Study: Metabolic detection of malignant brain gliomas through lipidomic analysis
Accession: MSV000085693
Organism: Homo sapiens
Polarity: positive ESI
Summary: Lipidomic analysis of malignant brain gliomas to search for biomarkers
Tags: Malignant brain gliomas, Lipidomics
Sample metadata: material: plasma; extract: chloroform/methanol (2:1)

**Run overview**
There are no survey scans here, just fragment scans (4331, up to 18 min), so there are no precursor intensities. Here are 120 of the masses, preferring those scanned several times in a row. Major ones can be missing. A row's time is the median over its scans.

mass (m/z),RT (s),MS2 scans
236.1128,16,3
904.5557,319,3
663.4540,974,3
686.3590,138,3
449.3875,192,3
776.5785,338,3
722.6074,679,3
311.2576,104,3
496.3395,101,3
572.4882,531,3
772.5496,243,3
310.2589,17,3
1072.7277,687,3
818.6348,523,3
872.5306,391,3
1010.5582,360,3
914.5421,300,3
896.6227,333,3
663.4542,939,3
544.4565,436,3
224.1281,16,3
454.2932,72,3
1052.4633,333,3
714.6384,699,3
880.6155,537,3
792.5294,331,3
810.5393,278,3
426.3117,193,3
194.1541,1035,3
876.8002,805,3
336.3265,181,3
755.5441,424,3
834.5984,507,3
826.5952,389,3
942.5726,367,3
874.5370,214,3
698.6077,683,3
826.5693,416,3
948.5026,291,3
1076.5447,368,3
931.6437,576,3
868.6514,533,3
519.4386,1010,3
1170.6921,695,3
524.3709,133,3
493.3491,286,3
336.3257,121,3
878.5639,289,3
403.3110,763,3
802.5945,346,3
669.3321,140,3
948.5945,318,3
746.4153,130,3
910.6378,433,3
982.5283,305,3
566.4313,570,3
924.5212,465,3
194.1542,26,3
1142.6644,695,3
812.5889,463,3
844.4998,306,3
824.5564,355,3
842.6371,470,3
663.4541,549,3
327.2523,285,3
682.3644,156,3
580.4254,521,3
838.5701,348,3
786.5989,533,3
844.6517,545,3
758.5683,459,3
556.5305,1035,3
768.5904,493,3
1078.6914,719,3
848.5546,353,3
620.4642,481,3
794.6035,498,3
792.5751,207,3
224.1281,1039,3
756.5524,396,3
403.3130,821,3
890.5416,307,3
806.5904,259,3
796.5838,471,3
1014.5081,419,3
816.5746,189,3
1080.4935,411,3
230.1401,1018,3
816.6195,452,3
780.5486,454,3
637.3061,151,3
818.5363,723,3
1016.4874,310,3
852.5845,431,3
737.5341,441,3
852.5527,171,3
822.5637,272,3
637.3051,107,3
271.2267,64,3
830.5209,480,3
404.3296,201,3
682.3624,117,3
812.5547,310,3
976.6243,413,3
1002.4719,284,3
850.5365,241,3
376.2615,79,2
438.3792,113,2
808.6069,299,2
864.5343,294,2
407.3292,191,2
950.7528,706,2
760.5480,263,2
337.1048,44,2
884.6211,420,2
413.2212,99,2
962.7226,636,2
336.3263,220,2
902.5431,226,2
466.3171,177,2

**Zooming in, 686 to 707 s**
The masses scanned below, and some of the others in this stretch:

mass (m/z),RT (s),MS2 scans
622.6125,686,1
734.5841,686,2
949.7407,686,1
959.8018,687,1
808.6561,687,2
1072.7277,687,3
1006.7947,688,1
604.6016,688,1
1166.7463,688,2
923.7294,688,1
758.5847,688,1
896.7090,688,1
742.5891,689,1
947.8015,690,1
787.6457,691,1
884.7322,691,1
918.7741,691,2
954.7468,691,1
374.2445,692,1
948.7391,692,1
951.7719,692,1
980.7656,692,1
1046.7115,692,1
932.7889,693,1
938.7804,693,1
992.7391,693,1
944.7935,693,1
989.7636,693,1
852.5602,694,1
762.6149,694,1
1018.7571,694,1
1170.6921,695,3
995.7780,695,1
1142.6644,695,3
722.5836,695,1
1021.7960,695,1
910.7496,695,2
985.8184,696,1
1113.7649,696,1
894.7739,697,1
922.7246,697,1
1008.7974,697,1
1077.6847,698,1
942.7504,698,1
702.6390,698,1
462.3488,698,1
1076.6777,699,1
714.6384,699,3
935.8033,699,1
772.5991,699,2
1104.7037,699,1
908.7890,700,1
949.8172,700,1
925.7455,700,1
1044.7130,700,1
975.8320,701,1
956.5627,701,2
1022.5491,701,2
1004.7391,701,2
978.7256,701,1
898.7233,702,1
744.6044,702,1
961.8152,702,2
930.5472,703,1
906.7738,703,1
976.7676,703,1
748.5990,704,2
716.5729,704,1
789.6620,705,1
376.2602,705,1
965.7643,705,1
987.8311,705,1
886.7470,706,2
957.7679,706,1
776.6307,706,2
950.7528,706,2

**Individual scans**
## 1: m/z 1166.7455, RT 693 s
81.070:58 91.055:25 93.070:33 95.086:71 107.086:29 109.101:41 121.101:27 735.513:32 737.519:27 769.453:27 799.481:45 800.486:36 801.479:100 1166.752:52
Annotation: By mass alone: 121.101 C9H13+, 109.101 C8H13+, 107.086 C8H11+, 95.086 C7H11+, 93.070 C7H9+, 91.055 C7H7+, 81.070 C6H9+.

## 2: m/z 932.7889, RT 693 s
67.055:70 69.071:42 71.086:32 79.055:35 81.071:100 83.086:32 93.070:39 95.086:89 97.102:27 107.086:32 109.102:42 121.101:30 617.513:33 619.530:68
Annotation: Best ion formula, uncertain: C57H106NO8+.
Peak formulas, by exact mass: 619.530 = C39H71O5+ | 617.513 = C39H69O5+ | 121.101 = C9H13+ | 109.102 = C8H13+ | 107.086 = C8H11+ | 97.102 = C7H13+ | 95.086 = C7H11+ | 93.070 = C7H9+ | 83.086 = C6H11+ | 81.071 = C6H9+ | 79.055 = C6H7+ | 71.086 = C5H11+ | 69.071 = C5H9+ | 67.055 = C5H7+

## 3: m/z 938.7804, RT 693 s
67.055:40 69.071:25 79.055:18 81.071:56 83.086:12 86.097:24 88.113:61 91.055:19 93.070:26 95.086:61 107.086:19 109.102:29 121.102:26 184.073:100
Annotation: By mass alone: 121.102 C9H13+, 109.102 C8H13+, 107.086 C8H11+, 95.086 C7H11+, 93.070 C7H9+, 91.055 C7H7+, 88.113 C5H14N+, 86.097 C5H12N+, 83.086 C6H11+, 81.071 C6H9+, 79.055 C6H7+, 69.071 C5H9+, 67.055 C5H7+.

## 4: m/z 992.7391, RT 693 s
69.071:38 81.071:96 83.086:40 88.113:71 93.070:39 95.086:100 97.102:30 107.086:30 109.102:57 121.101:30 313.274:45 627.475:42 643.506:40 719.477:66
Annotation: By mass alone: 121.101 C9H13+, 109.102 C8H13+, 107.086 C8H11+, 97.102 C7H13+, 95.086 C7H11+, 93.070 C7H9+, 88.113 C5H14N+, 83.086 C6H11+, 81.071 C6H9+, 69.071 C5H9+.

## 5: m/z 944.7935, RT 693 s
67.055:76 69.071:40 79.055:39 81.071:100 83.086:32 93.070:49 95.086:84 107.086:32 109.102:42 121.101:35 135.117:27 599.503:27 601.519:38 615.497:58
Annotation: Best ion formula, uncertain: C58H106NO8+.
Peak formulas, by exact mass: 615.497 = C39H67O5+ | 601.519 = C39H69O4+ | 599.503 = C39H67O4+ | 135.117 = C10H15+ | 121.101 = C9H13+ | 109.102 = C8H13+ | 107.086 = C8H11+ | 95.086 = C7H11+ | 93.070 = C7H9+ | 83.086 = C6H11+ | 81.071 = C6H9+ | 79.055 = C6H7+ | 69.071 = C5H9+ | 67.055 = C5H7+

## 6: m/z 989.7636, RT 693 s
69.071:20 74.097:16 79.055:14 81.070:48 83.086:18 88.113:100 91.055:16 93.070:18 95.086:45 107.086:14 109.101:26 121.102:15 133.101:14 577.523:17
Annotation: By mass alone: 133.101 C10H13+, 121.102 C9H13+, 109.101 C8H13+, 107.086 C8H11+, 95.086 C7H11+, 93.070 C7H9+, 91.055 C7H7+, 88.113 C5H14N+, 83.086 C6H11+, 81.070 C6H9+, 79.055 C6H7+, 74.097 C4H12N+, 69.071 C5H9+.

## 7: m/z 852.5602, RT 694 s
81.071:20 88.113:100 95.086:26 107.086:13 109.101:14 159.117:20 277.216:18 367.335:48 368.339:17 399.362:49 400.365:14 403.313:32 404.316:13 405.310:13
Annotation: Best ion formula, uncertain: C43H82NO15+. The call may need more than this one scan.
Peak formulas, by exact mass: 399.362 = C28H47O+ | 367.335 = C27H43+ | 277.216 = C18H29O2+ | 159.117 = C12H15+ | 109.101 = C8H13+ | 107.086 = C8H11+ | 95.086 = C7H11+ | 81.071 = C6H9+

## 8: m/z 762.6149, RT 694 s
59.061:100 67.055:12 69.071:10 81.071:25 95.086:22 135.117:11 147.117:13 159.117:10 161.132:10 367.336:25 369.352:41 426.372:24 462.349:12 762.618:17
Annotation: By mass alone: 95.086 C7H11+, 81.071 C6H9+, 69.071 C5H9+, 67.055 C5H7+, 59.061 C2H7N2+.

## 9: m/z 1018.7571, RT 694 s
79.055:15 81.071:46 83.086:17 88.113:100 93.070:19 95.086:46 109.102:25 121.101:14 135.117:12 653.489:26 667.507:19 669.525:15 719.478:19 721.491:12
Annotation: By mass alone: 135.117 C10H15+, 121.101 C9H13+, 109.102 C8H13+, 95.086 C7H11+, 93.070 C7H9+, 88.113 C5H14N+, 83.086 C6H11+, 81.071 C6H9+, 79.055 C6H7+.

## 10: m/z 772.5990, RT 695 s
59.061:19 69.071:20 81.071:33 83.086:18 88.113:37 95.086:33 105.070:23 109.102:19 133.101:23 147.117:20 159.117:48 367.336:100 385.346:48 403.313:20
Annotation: By mass alone: 159.117 C12H15+, 147.117 C11H15+, 133.101 C10H13+, 109.102 C8H13+, 105.070 C8H9+, 95.086 C7H11+, 88.113 C5H14N+, 83.086 C6H11+, 81.071 C6H9+, 69.071 C5H9+, 59.061 C2H7N2+.

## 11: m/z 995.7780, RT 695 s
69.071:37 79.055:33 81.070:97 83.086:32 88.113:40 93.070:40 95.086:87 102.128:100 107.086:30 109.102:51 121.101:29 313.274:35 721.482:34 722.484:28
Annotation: By mass alone: 121.101 C9H13+, 109.102 C8H13+, 107.086 C8H11+, 102.128 C6H16N+, 95.086 C7H11+, 93.070 C7H9+, 88.113 C5H14N+, 83.086 C6H11+, 81.070 C6H9+, 79.055 C6H7+, 69.071 C5H9+.

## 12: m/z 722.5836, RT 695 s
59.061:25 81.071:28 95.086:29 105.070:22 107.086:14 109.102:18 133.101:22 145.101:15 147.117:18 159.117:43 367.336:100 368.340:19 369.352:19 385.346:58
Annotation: By mass alone: 159.117 C12H15+, 147.117 C11H15+, 145.101 C11H13+, 133.101 C10H13+, 109.102 C8H13+, 107.086 C8H11+, 105.070 C8H9+, 95.086 C7H11+, 81.071 C6H9+, 59.061 C2H7N2+.

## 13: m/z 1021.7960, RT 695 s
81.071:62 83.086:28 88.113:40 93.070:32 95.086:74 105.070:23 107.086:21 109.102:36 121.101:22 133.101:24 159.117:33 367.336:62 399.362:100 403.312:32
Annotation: By mass alone: 159.117 C12H15+, 133.101 C10H13+, 121.101 C9H13+, 109.102 C8H13+, 107.086 C8H11+, 105.070 C8H9+, 95.086 C7H11+, 93.070 C7H9+, 88.113 C5H14N+, 83.086 C6H11+, 81.071 C6H9+.

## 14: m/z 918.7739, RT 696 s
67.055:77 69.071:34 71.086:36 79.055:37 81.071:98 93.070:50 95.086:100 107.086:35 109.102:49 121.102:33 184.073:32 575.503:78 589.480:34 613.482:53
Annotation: By mass alone: 121.102 C9H13+, 109.102 C8H13+, 107.086 C8H11+, 95.086 C7H11+, 93.070 C7H9+, 81.071 C6H9+, 79.055 C6H7+, 71.086 C5H11+, 69.071 C5H9+, 67.055 C5H7+.

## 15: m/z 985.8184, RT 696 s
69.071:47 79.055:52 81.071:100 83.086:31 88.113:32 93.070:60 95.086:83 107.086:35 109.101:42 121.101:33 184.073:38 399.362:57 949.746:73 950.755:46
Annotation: By mass alone: 121.101 C9H13+, 109.101 C8H13+, 107.086 C8H11+, 95.086 C7H11+, 93.070 C7H9+, 88.113 C5H14N+, 83.086 C6H11+, 81.071 C6H9+, 79.055 C6H7+, 69.071 C5H9+.

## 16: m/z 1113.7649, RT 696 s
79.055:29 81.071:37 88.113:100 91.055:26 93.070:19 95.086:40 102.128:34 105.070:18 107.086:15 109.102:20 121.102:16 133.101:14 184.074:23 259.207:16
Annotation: By mass alone: 133.101 C10H13+, 121.102 C9H13+, 109.102 C8H13+, 107.086 C8H11+, 105.070 C8H9+, 102.128 C6H16N+, 95.086 C7H11+, 93.070 C7H9+, 91.055 C7H7+, 88.113 C5H14N+, 81.071 C6H9+, 79.055 C6H7+.

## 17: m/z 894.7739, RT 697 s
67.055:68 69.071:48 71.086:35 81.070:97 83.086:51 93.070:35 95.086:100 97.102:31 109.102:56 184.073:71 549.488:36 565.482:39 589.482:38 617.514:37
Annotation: By mass alone: 109.102 C8H13+, 97.102 C7H13+, 95.086 C7H11+, 93.070 C7H9+, 83.086 C6H11+, 81.070 C6H9+, 71.086 C5H11+, 69.071 C5H9+, 67.055 C5H7+.

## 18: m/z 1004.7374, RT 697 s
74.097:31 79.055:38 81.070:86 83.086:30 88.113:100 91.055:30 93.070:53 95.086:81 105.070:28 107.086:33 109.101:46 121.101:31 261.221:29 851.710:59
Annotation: By mass alone: 121.101 C9H13+, 109.101 C8H13+, 107.086 C8H11+, 105.070 C8H9+, 95.086 C7H11+, 93.070 C7H9+, 91.055 C7H7+, 88.113 C5H14N+, 83.086 C6H11+, 81.070 C6H9+, 79.055 C6H7+, 74.097 C4H12N+.

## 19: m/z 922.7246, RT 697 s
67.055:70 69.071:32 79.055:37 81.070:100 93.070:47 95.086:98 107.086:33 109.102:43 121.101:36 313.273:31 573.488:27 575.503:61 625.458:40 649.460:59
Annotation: By mass alone: 121.101 C9H13+, 109.102 C8H13+, 107.086 C8H11+, 95.086 C7H11+, 93.070 C7H9+, 81.070 C6H9+, 79.055 C6H7+, 69.071 C5H9+, 67.055 C5H7+.

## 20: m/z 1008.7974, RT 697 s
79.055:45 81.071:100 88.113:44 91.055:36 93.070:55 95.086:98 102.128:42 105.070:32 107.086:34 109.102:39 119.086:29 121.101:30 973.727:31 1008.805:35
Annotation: Best ion formula, uncertain: C59H109NO9P+. The selected precursor is its M+2 isotope peak.

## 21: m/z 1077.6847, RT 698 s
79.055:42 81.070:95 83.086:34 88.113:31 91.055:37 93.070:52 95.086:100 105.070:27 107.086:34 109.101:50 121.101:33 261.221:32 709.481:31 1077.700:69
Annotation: By mass alone: 121.101 C9H13+, 109.101 C8H13+, 107.086 C8H11+, 105.070 C8H9+, 95.086 C7H11+, 93.070 C7H9+, 91.055 C7H7+, 88.113 C5H14N+, 83.086 C6H11+, 81.070 C6H9+, 79.055 C6H7+.

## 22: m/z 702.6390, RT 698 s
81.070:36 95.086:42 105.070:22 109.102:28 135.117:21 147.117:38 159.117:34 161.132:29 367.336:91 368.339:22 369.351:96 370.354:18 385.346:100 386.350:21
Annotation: C45H84NO4+; most likely C45H80O4 as [M+NH4]+. No structure assigned.
Peak formulas, by exact mass: 385.346 = C27H45O+ | 369.351 = C27H45+ | 367.336 = C27H43+ | 161.132 = C12H17+ | 159.117 = C12H15+ | 147.117 = C11H15+ | 135.117 = C10H15+ | 109.102 = C8H13+ | 105.070 = C8H9+ | 95.086 = C7H11+ | 81.070 = C6H9+
Chance of each structure for C45H80O4 [M+NH4]+: CCCCCCCCCCCCCCCCC(O)C(=O)OC1CC(O)CC2=CCC3C4CCC(C(C)CCCC(C)C)C4(C)CCC3C21C 7% | CCCCCCCCC(O)C(O)CCCCCCCC(=O)OC1CCC2(C)C(=CCC3C2CCC2(C)C(C(C)CCCC(C)C)CCC32)C1 4% | CCCCCCCCC=CCCCCCCCC(=O)OC1CCC2(C)C3CCC4(C)C(C(C)CCCC(C)C)CCC4C3CCC2(OO)C1 (in silico) 3% | not listed 86%

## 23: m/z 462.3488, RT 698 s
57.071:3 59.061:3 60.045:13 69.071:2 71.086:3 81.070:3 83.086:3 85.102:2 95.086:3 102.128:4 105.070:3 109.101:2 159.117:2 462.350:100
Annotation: By mass alone: 109.101 C8H13+, 105.070 C8H9+, 102.128 C6H16N+, 95.086 C7H11+, 85.102 C6H13+, 83.086 C6H11+, 81.070 C6H9+, 71.086 C5H11+, 69.071 C5H9+, 60.045 C2H6NO+, 59.061 C2H7N2+, 57.071 C4H9+.

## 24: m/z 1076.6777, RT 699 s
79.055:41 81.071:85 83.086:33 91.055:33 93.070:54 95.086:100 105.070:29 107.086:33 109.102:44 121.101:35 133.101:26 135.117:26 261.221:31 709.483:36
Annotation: By mass alone: 135.117 C10H15+, 133.101 C10H13+, 121.101 C9H13+, 109.102 C8H13+, 107.086 C8H11+, 105.070 C8H9+, 95.086 C7H11+, 93.070 C7H9+, 91.055 C7H7+, 83.086 C6H11+, 81.071 C6H9+, 79.055 C6H7+.

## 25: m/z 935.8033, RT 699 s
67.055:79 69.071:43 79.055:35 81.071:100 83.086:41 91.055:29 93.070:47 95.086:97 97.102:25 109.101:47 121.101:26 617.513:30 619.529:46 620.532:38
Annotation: Best ion formula, uncertain: C56H107N2O8+. Another ion of the same compound would help confirm this.
Peak formulas, by exact mass: 121.101 = C9H13+ | 109.101 = C8H13+ | 97.102 = C7H13+ | 95.086 = C7H11+ | 93.070 = C7H9+ | 91.055 = C7H7+ | 83.086 = C6H11+ | 81.071 = C6H9+ | 79.055 = C6H7+ | 69.071 = C5H9+ | 67.055 = C5H7+

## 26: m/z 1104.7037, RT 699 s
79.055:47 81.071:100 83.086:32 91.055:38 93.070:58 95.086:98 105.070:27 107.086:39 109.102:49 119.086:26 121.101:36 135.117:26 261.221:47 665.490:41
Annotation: By mass alone: 135.117 C10H15+, 121.101 C9H13+, 119.086 C9H11+, 109.102 C8H13+, 107.086 C8H11+, 105.070 C8H9+, 95.086 C7H11+, 93.070 C7H9+, 91.055 C7H7+, 83.086 C6H11+, 81.071 C6H9+, 79.055 C6H7+.

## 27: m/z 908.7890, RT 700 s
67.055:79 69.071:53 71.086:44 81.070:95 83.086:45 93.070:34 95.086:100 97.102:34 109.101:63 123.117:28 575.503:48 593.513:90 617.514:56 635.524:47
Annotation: Best ion formula, uncertain: C55H106NO8+.
Peak formulas, by exact mass: 635.524 = C39H71O6+ | 593.513 = C37H69O5+ | 575.503 = C37H67O4+ | 123.117 = C9H15+ | 109.101 = C8H13+ | 97.102 = C7H13+ | 95.086 = C7H11+ | 93.070 = C7H9+ | 83.086 = C6H11+ | 81.070 = C6H9+ | 71.086 = C5H11+ | 69.071 = C5H9+ | 67.055 = C5H7+

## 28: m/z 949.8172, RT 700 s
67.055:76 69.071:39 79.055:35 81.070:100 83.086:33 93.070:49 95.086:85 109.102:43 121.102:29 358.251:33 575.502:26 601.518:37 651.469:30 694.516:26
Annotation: Best ion formula, uncertain: C57H109N2O8+. Another ion of the same compound would help confirm this.
Peak formulas, by exact mass: 651.469 = C37H65NO8+• | 358.251 = C23H34O3+• | 121.102 = C9H13+ | 109.102 = C8H13+ | 95.086 = C7H11+ | 93.070 = C7H9+ | 83.086 = C6H11+ | 81.070 = C6H9+ | 79.055 = C6H7+ | 69.071 = C5H9+ | 67.055 = C5H7+

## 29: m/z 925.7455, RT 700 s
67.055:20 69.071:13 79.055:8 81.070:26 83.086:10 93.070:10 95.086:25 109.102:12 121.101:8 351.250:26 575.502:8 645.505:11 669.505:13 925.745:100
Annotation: Best ion formula, uncertain: C56H102NaO8+.
Peak formulas, by exact mass: 925.745 = precursor | 669.505 = C40H70NaO6+ | 645.505 = C38H70NaO6+ | 351.250 = C19H36NaO4+ | 121.101 = C9H13+ | 109.102 = C8H13+ | 95.086 = C7H11+ | 93.070 = C7H9+ | 83.086 = C6H11+ | 81.070 = C6H9+ | 79.055 = C6H7+ | 69.071 = C5H9+ | 67.055 = C5H7+

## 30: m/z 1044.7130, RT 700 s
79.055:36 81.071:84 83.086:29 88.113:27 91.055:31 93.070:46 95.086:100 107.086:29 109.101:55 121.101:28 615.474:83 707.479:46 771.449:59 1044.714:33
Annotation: By mass alone: 121.101 C9H13+, 109.101 C8H13+, 107.086 C8H11+, 95.086 C7H11+, 93.070 C7H9+, 91.055 C7H7+, 88.113 C5H14N+, 83.086 C6H11+, 81.071 C6H9+, 79.055 C6H7+.

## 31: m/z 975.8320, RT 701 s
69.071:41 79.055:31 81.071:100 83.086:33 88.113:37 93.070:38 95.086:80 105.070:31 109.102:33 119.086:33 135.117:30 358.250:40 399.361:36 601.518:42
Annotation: By mass alone: 135.117 C10H15+, 119.086 C9H11+, 109.102 C8H13+, 105.070 C8H9+, 95.086 C7H11+, 93.070 C7H9+, 88.113 C5H14N+, 83.086 C6H11+, 81.071 C6H9+, 79.055 C6H7+, 69.071 C5H9+.

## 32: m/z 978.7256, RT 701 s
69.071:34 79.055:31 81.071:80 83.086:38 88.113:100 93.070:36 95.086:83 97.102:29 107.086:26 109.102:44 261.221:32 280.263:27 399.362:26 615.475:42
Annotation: By mass alone: 109.102 C8H13+, 107.086 C8H11+, 97.102 C7H13+, 95.086 C7H11+, 93.070 C7H9+, 88.113 C5H14N+, 83.086 C6H11+, 81.071 C6H9+, 79.055 C6H7+, 69.071 C5H9+.

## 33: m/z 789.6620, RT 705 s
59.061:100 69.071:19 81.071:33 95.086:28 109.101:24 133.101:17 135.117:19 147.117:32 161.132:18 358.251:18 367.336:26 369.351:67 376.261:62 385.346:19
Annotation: By mass alone: 135.117 C10H15+, 133.101 C10H13+, 109.101 C8H13+, 95.086 C7H11+, 81.071 C6H9+, 69.071 C5H9+, 59.061 C2H7N2+.

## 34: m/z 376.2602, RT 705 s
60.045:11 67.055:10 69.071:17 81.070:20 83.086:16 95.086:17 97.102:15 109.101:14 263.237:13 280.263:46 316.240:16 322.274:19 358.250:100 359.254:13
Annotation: Best ion formula, uncertain: C20H39ClNO3+.
Peak formulas, by exact mass: 358.250 = C20H37ClNO2+ (loss of H2O) | 322.274 = C20H36NO2+ | 316.240 = C18H35ClNO+ (loss of C2H4O2) | 280.263 = C18H34NO+ (loss of C2H5ClO2) | 263.237 = C18H31O+ | 109.101 = C8H13+ | 97.102 = C7H13+ | 95.086 = C7H11+ | 83.086 = C6H11+ | 81.070 = C6H9+ | 69.071 = C5H9+ | 67.055 = C5H7+ | 60.045 = C2H6NO+

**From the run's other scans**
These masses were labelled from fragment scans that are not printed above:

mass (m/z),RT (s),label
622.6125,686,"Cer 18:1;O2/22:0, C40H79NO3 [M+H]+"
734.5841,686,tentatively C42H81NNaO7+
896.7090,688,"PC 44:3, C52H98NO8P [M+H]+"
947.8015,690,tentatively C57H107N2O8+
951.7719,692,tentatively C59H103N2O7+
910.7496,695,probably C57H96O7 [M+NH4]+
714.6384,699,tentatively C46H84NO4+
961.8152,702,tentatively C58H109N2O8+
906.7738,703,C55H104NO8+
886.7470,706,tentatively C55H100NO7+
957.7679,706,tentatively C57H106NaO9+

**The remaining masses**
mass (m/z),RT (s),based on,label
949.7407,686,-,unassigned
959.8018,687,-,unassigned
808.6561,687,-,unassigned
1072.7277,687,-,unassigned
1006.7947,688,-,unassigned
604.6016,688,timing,probably [M+H-H2O]+ of the molecule that gives 622.6125 (Cer 18:1;O2/22:0)
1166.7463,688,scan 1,unassigned
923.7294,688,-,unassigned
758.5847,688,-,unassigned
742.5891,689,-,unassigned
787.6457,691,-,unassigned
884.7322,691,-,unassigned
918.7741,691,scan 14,unassigned
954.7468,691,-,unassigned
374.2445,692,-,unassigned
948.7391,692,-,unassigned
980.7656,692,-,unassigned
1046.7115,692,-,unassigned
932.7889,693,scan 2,tentatively C57H106NO8+
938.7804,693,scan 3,unassigned
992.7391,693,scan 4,unassigned
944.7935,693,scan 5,tentatively C58H106NO8+
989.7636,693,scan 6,unassigned
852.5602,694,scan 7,tentatively C43H82NO15+
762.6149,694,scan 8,unassigned
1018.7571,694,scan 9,unassigned
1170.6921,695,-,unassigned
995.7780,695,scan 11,unassigned
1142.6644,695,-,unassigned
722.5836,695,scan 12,unassigned
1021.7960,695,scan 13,unassigned
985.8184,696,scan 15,unassigned
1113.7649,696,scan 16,unassigned
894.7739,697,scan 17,unassigned
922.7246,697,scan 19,unassigned
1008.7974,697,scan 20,perhaps an isotope peak of C59H109NO9P+
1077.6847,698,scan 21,unassigned
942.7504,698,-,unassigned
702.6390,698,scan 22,probably C45H80O4 [M+NH4]+
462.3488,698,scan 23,unassigned
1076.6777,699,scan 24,unassigned
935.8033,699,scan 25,tentatively C56H107N2O8+
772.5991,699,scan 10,unassigned
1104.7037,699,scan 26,unassigned
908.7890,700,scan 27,tentatively C55H106NO8+
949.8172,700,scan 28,tentatively C57H109N2O8+
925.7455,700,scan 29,tentatively C56H102NaO8+
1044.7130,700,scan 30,unassigned
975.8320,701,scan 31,unassigned
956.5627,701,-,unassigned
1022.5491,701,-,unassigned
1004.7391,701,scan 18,unassigned
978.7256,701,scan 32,unassigned
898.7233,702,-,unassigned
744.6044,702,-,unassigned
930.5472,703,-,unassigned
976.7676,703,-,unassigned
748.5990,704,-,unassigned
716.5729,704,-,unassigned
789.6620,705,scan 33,unassigned
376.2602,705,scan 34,tentatively C20H39ClNO3+
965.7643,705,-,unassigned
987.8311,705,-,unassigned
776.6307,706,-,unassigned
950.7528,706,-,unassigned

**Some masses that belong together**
- At 686 s, 2 masses probably come from one molecule, Cer 18:1;O2/22:0 (C40H79NO3): 622.6125 [M+H]+ and 604.6016 [M+H-H2O]+.